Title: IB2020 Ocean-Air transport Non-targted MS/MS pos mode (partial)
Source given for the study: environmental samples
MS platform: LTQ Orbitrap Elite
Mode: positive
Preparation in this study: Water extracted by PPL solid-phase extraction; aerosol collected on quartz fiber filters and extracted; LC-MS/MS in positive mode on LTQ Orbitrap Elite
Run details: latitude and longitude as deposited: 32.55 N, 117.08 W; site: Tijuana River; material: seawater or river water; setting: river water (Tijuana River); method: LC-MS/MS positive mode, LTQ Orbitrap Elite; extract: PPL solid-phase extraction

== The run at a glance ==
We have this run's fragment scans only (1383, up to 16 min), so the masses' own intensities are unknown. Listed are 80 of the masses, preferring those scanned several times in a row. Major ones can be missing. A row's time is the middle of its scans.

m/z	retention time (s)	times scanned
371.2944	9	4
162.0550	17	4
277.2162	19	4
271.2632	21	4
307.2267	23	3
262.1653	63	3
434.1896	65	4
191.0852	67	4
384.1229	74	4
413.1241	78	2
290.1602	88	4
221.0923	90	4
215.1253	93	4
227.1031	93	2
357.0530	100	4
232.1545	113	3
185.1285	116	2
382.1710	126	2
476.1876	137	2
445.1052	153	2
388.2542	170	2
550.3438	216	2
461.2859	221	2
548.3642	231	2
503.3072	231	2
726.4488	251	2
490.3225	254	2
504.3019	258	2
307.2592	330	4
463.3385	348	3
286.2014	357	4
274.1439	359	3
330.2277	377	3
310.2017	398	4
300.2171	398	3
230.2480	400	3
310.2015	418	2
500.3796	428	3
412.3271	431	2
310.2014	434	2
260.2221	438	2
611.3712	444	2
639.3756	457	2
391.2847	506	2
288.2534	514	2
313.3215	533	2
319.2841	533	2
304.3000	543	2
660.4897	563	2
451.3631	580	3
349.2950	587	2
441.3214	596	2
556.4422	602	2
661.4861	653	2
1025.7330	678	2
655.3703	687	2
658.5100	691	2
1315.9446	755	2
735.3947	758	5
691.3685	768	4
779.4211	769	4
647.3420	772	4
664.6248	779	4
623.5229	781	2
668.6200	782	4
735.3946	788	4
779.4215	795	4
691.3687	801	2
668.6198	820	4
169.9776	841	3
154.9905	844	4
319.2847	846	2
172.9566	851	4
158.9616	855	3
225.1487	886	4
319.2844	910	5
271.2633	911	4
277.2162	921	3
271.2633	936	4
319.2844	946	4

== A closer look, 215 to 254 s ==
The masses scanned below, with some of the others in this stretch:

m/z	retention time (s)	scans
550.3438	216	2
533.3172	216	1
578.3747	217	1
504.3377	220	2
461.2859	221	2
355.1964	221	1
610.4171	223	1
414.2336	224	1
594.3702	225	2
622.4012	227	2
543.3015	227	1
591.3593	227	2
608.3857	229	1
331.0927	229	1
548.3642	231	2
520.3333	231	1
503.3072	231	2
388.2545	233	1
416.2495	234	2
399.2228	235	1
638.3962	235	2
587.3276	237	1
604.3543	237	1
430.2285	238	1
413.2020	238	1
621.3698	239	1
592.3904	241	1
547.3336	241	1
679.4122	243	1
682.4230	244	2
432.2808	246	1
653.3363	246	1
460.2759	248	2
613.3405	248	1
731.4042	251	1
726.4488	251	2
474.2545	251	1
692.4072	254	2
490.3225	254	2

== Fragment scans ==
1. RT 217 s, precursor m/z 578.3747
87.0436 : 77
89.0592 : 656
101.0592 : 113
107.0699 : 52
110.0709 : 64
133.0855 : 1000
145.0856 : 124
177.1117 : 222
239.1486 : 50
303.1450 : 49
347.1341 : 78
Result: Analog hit: undecaethylene glycol | OCCOCCOCCOCCOCCOCCOCCOCCOCCOCCOCCO | [M+NH4]+ | delta +58.0419 | +C3H6O. 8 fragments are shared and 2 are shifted. Ion C25H56NO13+, neutral C25H52O13. The formula is firmer than the structure.
Annotated peaks:
  87.0436 = C4H7O2+
  89.0592 = C4H9O2+
  133.0855 = C6H13O3+
  145.0856 = C7H13O3+
  177.1117 = C8H17O4+

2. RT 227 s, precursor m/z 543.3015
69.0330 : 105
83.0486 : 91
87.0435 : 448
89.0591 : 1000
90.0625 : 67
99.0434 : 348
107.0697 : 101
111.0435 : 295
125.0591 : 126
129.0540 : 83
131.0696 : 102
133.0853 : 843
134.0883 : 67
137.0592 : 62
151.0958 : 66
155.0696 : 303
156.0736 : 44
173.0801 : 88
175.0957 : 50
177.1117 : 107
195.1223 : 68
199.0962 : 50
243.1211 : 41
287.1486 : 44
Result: Composition C24H47O13+; not identified further. Estimated probability 0.97.
Annotated peaks:
  69.0330 = C4H5O+
  83.0486 = C5H7O+
  87.0435 = C4H7O2+
  89.0591 = C4H9O2+
  99.0434 = C5H7O2+
  107.0697 = C4H11O3+
  111.0435 = C6H7O2+
  125.0591 = C7H9O2+
  129.0540 = C6H9O3+
  131.0696 = C6H11O3+
  133.0853 = C6H13O3+
  137.0592 = C8H9O2+
  151.0958 = C6H15O4+
  155.0696 = C8H11O3+
  173.0801 = C8H13O4+
  175.0957 = C8H15O4+
  177.1117 = C8H17O4+
  195.1223 = C8H19O5+
  199.0962 = C10H15O4+
  243.1211 = C12H19O5+
  287.1486 = C14H23O6+

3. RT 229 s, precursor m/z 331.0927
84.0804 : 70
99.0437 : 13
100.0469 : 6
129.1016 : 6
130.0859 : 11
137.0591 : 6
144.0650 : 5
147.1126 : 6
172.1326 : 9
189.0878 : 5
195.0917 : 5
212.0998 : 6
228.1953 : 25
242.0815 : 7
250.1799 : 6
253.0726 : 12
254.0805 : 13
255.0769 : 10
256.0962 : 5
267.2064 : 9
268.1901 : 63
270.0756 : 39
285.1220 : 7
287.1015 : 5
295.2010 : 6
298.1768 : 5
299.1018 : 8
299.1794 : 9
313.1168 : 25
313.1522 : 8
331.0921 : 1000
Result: Fragments with one fitting formula: 144.0650 C6H10NO3+, 137.0591 C8H9O2+, 130.0859 C6H12NO2+, 129.1016 C6H13N2O+, 99.0437 C5H7O2+, 84.0804 C5H10N+. Possible markers: 84.0804 (lysine or pipecolate immonium).

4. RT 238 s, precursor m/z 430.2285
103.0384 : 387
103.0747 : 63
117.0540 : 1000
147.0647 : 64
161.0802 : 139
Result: [M+NH4]+ of C17H32O11, probably COC(=O)COCCOCCOCCOCCOCCOCCOCC(=O)O. Estimated probability 0.74.
Candidates for C17H32O11 [M+NH4]+, with the chance of each:
  COC(=O)COCCOCCOCCOCCOCCOCCOCC(=O)O, p=74%
  not listed, p=26%
Annotated peaks:
  103.0384 = C4H7O3+
  103.0747 = C5H11O2+
  117.0540 = C5H9O3+ from *CCOCC(=O)OC
  147.0647 = C6H11O4+
  161.0802 = C7H13O4+ from *CCOCCOCC(=O)OC

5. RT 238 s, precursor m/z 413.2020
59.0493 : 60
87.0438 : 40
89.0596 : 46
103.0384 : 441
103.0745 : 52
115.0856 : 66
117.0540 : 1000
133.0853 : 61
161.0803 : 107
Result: Comes out with scan 4, and the two masses fit one molecule, C17H32O11, as [M+NH4]+ there and [M+H]+ here. That would make the ion C17H33O11+.
Candidates for C17H32O11 [M+H]+, with the chance of each:
  COC(=O)COCCOCCOCCOCCOCCOCCOCC(=O)O, p=50%
  not listed, p=50%
Annotated peaks:
  59.0493 = C3H7O+
  87.0438 = C4H7O2+
  89.0596 = C4H9O2+
  103.0384 = C4H7O3+
  103.0745 = C5H11O2+
  117.0540 = C5H9O3+
  133.0853 = C6H13O3+
  161.0803 = C7H13O4+

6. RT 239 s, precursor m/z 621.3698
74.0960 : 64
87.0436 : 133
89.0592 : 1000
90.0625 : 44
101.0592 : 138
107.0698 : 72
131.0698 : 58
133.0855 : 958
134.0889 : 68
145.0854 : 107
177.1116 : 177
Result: Best ion formula, uncertain: C27H57O15+. Estimated probability 0.89.
Annotated peaks:
  87.0436 = C4H7O2+
  89.0592 = C4H9O2+
  101.0592 = C5H9O2+
  107.0698 = C4H11O3+
  131.0698 = C6H11O3+
  133.0855 = C6H13O3+
  145.0854 = C7H13O3+
  177.1116 = C8H17O4+

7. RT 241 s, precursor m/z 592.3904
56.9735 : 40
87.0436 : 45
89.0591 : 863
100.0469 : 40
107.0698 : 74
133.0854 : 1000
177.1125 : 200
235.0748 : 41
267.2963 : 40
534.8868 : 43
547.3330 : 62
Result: Likely formula C26H54O13 ([M+NH4]+, ion C26H58NO13+). Estimated probability 0.75.
Candidates for C26H54O13 [M+NH4]+, with the chance of each:
  CCOCCOCCOCCOCCOCCOCCOCCOCCOCCOCCOCCOCCO, p=43%
  OCCOCCOCCOCCOCCOCCCCOCCOCCOCCOCCOCCOCCO, p=5%
  not listed, p=52%
Annotated peaks:
  87.0436 = C4H7O2+
  89.0591 = C4H9O2+
  107.0698 = C4H11O3+
  133.0854 = C6H13O3+
  235.0748 = C16H11O2+

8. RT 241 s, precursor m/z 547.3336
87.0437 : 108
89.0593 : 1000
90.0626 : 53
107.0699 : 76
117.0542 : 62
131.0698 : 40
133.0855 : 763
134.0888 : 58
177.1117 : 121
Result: [M+H]+ of C24H50O13, probably dodecaethylene glycol, OCCOCCOCCOCCOCCOCCOCCOCCOCCOCCOCCOCCO. Estimated probability 0.83. Likely class: Organooxygen compounds.
Candidates for C24H50O13 [M+H]+, with the chance of each:
  dodecaethylene glycol, OCCOCCOCCOCCOCCOCCOCCOCCOCCOCCOCCOCCO, p=83%
  not listed, p=17%
Annotated peaks:
  87.0437 = C4H7O2+
  89.0593 = C4H9O2+ from *CCOCCO
  107.0699 = C4H11O3+ from *OCCOCCO
  117.0542 = C5H9O3+
  131.0698 = C6H11O3+
  133.0855 = C6H13O3+ from *CCOCCOCCO
  177.1117 = C8H17O4+ from *CCOCCOCCOCCO

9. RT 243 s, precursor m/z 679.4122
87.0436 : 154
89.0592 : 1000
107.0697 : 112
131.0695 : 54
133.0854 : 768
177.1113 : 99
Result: [M+H]+ of C30H62O16, probably HO-PEG15-OH, OCCOCCOCCOCCOCCOCCOCCOCCOCCOCCOCCOCCOCCOCCOCCO. Estimated probability 0.85.
Candidates for C30H62O16 [M+H]+, with the chance of each:
  HO-PEG15-OH, OCCOCCOCCOCCOCCOCCOCCOCCOCCOCCOCCOCCOCCOCCOCCO, p=85%
  not listed, p=15%
Annotated peaks:
  87.0436 = C4H7O2+
  89.0592 = C4H9O2+ from *CCOCCO
  107.0697 = C4H11O3+ from *OCCOCCO
  131.0695 = C6H11O3+
  133.0854 = C6H13O3+ from *CCOCCOCCO
  177.1113 = C8H17O4+ from *CCOCCOCCOCCO

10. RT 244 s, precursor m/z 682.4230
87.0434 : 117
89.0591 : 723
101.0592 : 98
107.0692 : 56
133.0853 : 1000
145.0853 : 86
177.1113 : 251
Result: Likely formula C29H60O16 ([M+NH4]+, ion C29H64NO16+). Estimated probability 0.79.
Candidates for C29H60O16 [M+NH4]+, with the chance of each:
  OCCOCCOCCOCCOCCOCCOCCOCC(O)COCCOCCOCCOCCOCCOCCO (in silico), p=9%
  COC(O)COCCOCCOCCOCCOCCOCCOCCOCCOCCOCCOCCOCCOCCO, p=5%
  OCCOCCOCCOCCOCCOCCOCC(O)CC(O)COCCOCCOCCOCCOCCOCCO (in silico), p=3%
  not listed, p=83%
Annotated peaks:
  87.0434 = C4H7O2+
  89.0591 = C4H9O2+
  101.0592 = C5H9O2+
  107.0692 = C4H11O3+
  133.0853 = C6H13O3+
  145.0853 = C7H13O3+
  177.1113 = C8H17O4+

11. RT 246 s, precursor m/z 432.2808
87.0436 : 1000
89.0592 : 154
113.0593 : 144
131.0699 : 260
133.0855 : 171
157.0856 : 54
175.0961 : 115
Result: Tentatively Nonaethylene glycol, OCCOCCOCCOCCOCCOCCOCCOCCOCCO (C18H38O10, [M+NH4]+). Estimated probability 0.63. Likely class: Organooxygen compounds.
Candidates for C18H38O10 [M+NH4]+, with the chance of each:
  Nonaethylene glycol, OCCOCCOCCOCCOCCOCCOCCOCCOCCO, p=63%
  not listed, p=37%
Annotated peaks:
  87.0436 = C4H7O2+
  89.0592 = C4H9O2+
  113.0593 = C6H9O2+
  131.0699 = C6H11O3+
  133.0855 = C6H13O3+
  157.0856 = C8H13O3+
  175.0961 = C8H15O4+

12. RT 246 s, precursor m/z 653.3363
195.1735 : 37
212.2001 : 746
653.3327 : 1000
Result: Composition C28H54NaO15+; not identified further. This ion alone may not settle the call.

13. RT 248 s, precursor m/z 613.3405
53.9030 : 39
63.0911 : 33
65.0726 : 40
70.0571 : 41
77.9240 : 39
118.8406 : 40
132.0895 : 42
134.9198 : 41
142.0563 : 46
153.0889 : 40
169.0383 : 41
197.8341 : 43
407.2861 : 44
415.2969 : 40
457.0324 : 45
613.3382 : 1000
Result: Composition C26H54NaO14+; not identified further. This ion alone may not settle the call.

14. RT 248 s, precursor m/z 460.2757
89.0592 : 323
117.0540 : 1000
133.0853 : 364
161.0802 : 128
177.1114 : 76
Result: [M+NH4]+ of C19H38O11, probably COC(=O)COCCOCCOCCOCCOCCOCCOCCOCCO. Estimated probability 0.74. Likely class: Carboxylic acids and derivatives.
Candidates for C19H38O11 [M+NH4]+, with the chance of each:
  COC(=O)COCCOCCOCCOCCOCCOCCOCCOCCO, p=74%
  O=C(O)CCOCCOCCOCCOCCOCCOCCOCCOCCO, p=5%
  not listed, p=21%
Annotated peaks:
  89.0592 = C4H9O2+ from *CCOCCO
  117.0540 = C5H9O3+
  133.0853 = C6H13O3+ from *CCOCCOCCO
  161.0802 = C7H13O4+
  177.1114 = C8H17O4+ from *CCOCCOCCOCCO

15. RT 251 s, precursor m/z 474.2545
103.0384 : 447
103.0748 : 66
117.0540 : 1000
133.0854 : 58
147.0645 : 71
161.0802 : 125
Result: [M+NH4]+ of C19H36O12, probably COC(=O)COCCOCCOCCOCCOCCOCCOCCOCC(=O)O. Estimated probability 0.72.
Candidates for C19H36O12 [M+NH4]+, with the chance of each:
  COC(=O)COCCOCCOCCOCCOCCOCCOCCOCC(=O)O, p=72%
  not listed, p=28%
Annotated peaks:
  103.0384 = C4H7O3+
  103.0748 = C5H11O2+
  117.0540 = C5H9O3+ from *CCOCC(=O)OC
  133.0854 = C6H13O3+
  147.0645 = C6H11O4+
  161.0802 = C7H13O4+ from *CCOCCOCC(=O)OC

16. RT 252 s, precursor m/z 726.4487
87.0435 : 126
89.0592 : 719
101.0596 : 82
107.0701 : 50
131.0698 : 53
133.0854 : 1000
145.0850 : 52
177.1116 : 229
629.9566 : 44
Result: Likely formula C31H64O17 ([M+NH4]+, ion C31H68NO17+). Estimated probability 0.80.
Candidates for C31H64O17 [M+NH4]+, with the chance of each:
  OCCOCCOCCOCCOCCOCCOCCOCC(O)COCCOCCOCCOCCOCCOCCOCCO (in silico), p=7%
  OCCOCCOCCOCCOCCOCCOCCOCCOCC(O)COCCOCCOCCOCCOCCOCCO (in silico), p=3%
  not listed, p=90%
Annotated peaks:
  87.0435 = C4H7O2+
  89.0592 = C4H9O2+
  101.0596 = C5H9O2+
  107.0701 = C4H11O3+
  131.0698 = C6H11O3+
  133.0854 = C6H13O3+
  145.0850 = C7H13O3+
  177.1116 = C8H17O4+

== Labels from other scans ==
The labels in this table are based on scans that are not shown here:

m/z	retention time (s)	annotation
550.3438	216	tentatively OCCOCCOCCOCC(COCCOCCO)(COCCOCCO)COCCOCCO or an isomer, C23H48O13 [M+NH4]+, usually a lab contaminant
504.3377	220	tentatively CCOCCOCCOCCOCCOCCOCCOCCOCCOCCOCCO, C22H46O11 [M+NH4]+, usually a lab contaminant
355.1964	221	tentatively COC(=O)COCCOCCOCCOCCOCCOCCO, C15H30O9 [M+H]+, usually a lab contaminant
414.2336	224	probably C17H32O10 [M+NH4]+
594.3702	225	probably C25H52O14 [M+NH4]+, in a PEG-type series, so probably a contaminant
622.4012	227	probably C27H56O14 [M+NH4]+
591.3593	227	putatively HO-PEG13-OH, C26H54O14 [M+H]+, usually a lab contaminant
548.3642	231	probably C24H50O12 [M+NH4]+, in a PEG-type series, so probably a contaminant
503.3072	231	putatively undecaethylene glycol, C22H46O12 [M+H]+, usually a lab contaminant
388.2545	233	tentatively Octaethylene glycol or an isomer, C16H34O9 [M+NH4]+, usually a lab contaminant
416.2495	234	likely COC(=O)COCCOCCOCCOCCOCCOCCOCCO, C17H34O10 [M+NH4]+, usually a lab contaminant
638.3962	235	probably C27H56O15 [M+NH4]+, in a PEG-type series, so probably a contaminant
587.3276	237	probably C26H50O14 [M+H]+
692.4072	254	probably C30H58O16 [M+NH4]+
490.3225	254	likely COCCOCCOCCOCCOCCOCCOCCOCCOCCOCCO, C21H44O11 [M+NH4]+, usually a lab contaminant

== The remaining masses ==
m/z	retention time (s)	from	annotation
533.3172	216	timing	probably [M+H]+ of the molecule that gives 550.3438 (tentatively OCCOCCOCCOCC(COCCOCCO)(COCCOCCO)COCCOCCO or an isomer), usually a lab contaminant
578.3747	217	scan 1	probably C25H52O13 [M+NH4]+
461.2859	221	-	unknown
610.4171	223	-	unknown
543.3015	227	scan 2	C24H47O13+
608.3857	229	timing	probably [M+NH4]+ of the molecule that gives 591.3593 (putatively HO-PEG13-OH), usually a lab contaminant
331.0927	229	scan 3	unknown
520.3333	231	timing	probably [M+NH4]+ of the molecule that gives 503.3072 (putatively undecaethylene glycol), usually a lab contaminant
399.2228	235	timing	probably [M+H]+ of the molecule that gives 416.2495 (likely COC(=O)COCCOCCOCCOCCOCCOCCOCCO), usually a lab contaminant
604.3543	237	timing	probably [M+NH4]+ of the molecule that gives 587.3276 (C26H50O14)
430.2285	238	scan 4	likely COC(=O)COCCOCCOCCOCCOCCOCCOCC(=O)O, C17H32O11 [M+NH4]+, usually a lab contaminant
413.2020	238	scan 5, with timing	probably [M+H]+ of the molecule that gives 430.2285 (likely COC(=O)COCCOCCOCCOCCOCCOCCOCC(=O)O), usually a lab contaminant
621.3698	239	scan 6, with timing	probably [M+H]+ of the molecule that gives 638.3962 (C27H56O15), in a PEG-type series, so probably a contaminant
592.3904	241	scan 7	probably C26H54O13 [M+NH4]+, in a PEG-type series, so probably a contaminant
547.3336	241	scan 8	likely dodecaethylene glycol, C24H50O13 [M+H]+, usually a lab contaminant
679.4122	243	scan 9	likely HO-PEG15-OH, C30H62O16 [M+H]+, usually a lab contaminant
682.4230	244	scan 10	probably C29H60O16 [M+NH4]+, in a PEG-type series, so probably a contaminant
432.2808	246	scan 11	tentatively Nonaethylene glycol, C18H38O10 [M+NH4]+, usually a lab contaminant
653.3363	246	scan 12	probably C28H54NaO15+
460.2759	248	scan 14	likely COC(=O)COCCOCCOCCOCCOCCOCCOCCOCCO, C19H38O11 [M+NH4]+, usually a lab contaminant
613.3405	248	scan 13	probably C26H54NaO14+
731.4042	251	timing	probably [M+Na]+ of the molecule that gives 726.4488 (C31H64O17), in a PEG-type series, so probably a contaminant
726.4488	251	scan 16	probably C31H64O17 [M+NH4]+, in a PEG-type series, so probably a contaminant
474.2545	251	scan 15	likely COC(=O)COCCOCCOCCOCCOCCOCCOCCOCC(=O)O, C19H36O12 [M+NH4]+, usually a lab contaminant

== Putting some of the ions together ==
- At 216 s, 2 masses probably come from one molecule, tentatively OCCOCCOCCOCC(COCCOCCO)(COCCOCCO)COCCOCCO or an isomer (C23H48O13), usually a lab contaminant: 550.3438 [M+NH4]+ and 533.3172 [M+H]+.
- At 227 s, 2 masses probably come from one molecule, putatively HO-PEG13-OH (C26H54O14), usually a lab contaminant: 591.3593 [M+H]+ and 608.3857 [M+NH4]+.
- At 231 s, 2 masses probably come from one molecule, putatively undecaethylene glycol (C22H46O12), usually a lab contaminant: 503.3072 [M+H]+ and 520.3333 [M+NH4]+.
- At 234 s, 2 masses probably come from one molecule, likely COC(=O)COCCOCCOCCOCCOCCOCCOCCO (C17H34O10), usually a lab contaminant: 416.2495 [M+NH4]+ and 399.2228 [M+H]+.
- At 235 s, 2 masses probably come from one molecule, C27H56O15, in a PEG-type series, so probably a contaminant: 638.3962 [M+NH4]+ and 621.3698 [M+H]+.
- At 237 s, 2 masses probably come from one molecule, C26H50O14: 587.3276 [M+H]+ and 604.3543 [M+NH4]+.
- At 238 s, 2 masses probably come from one molecule, likely COC(=O)COCCOCCOCCOCCOCCOCCOCC(=O)O (C17H32O11), usually a lab contaminant: 430.2285 [M+NH4]+ and 413.2020 [M+H]+.
- At 251 s, 2 masses probably come from one molecule, C31H64O17, in a PEG-type series, so probably a contaminant: 726.4488 [M+NH4]+ and 731.4042 [M+Na]+.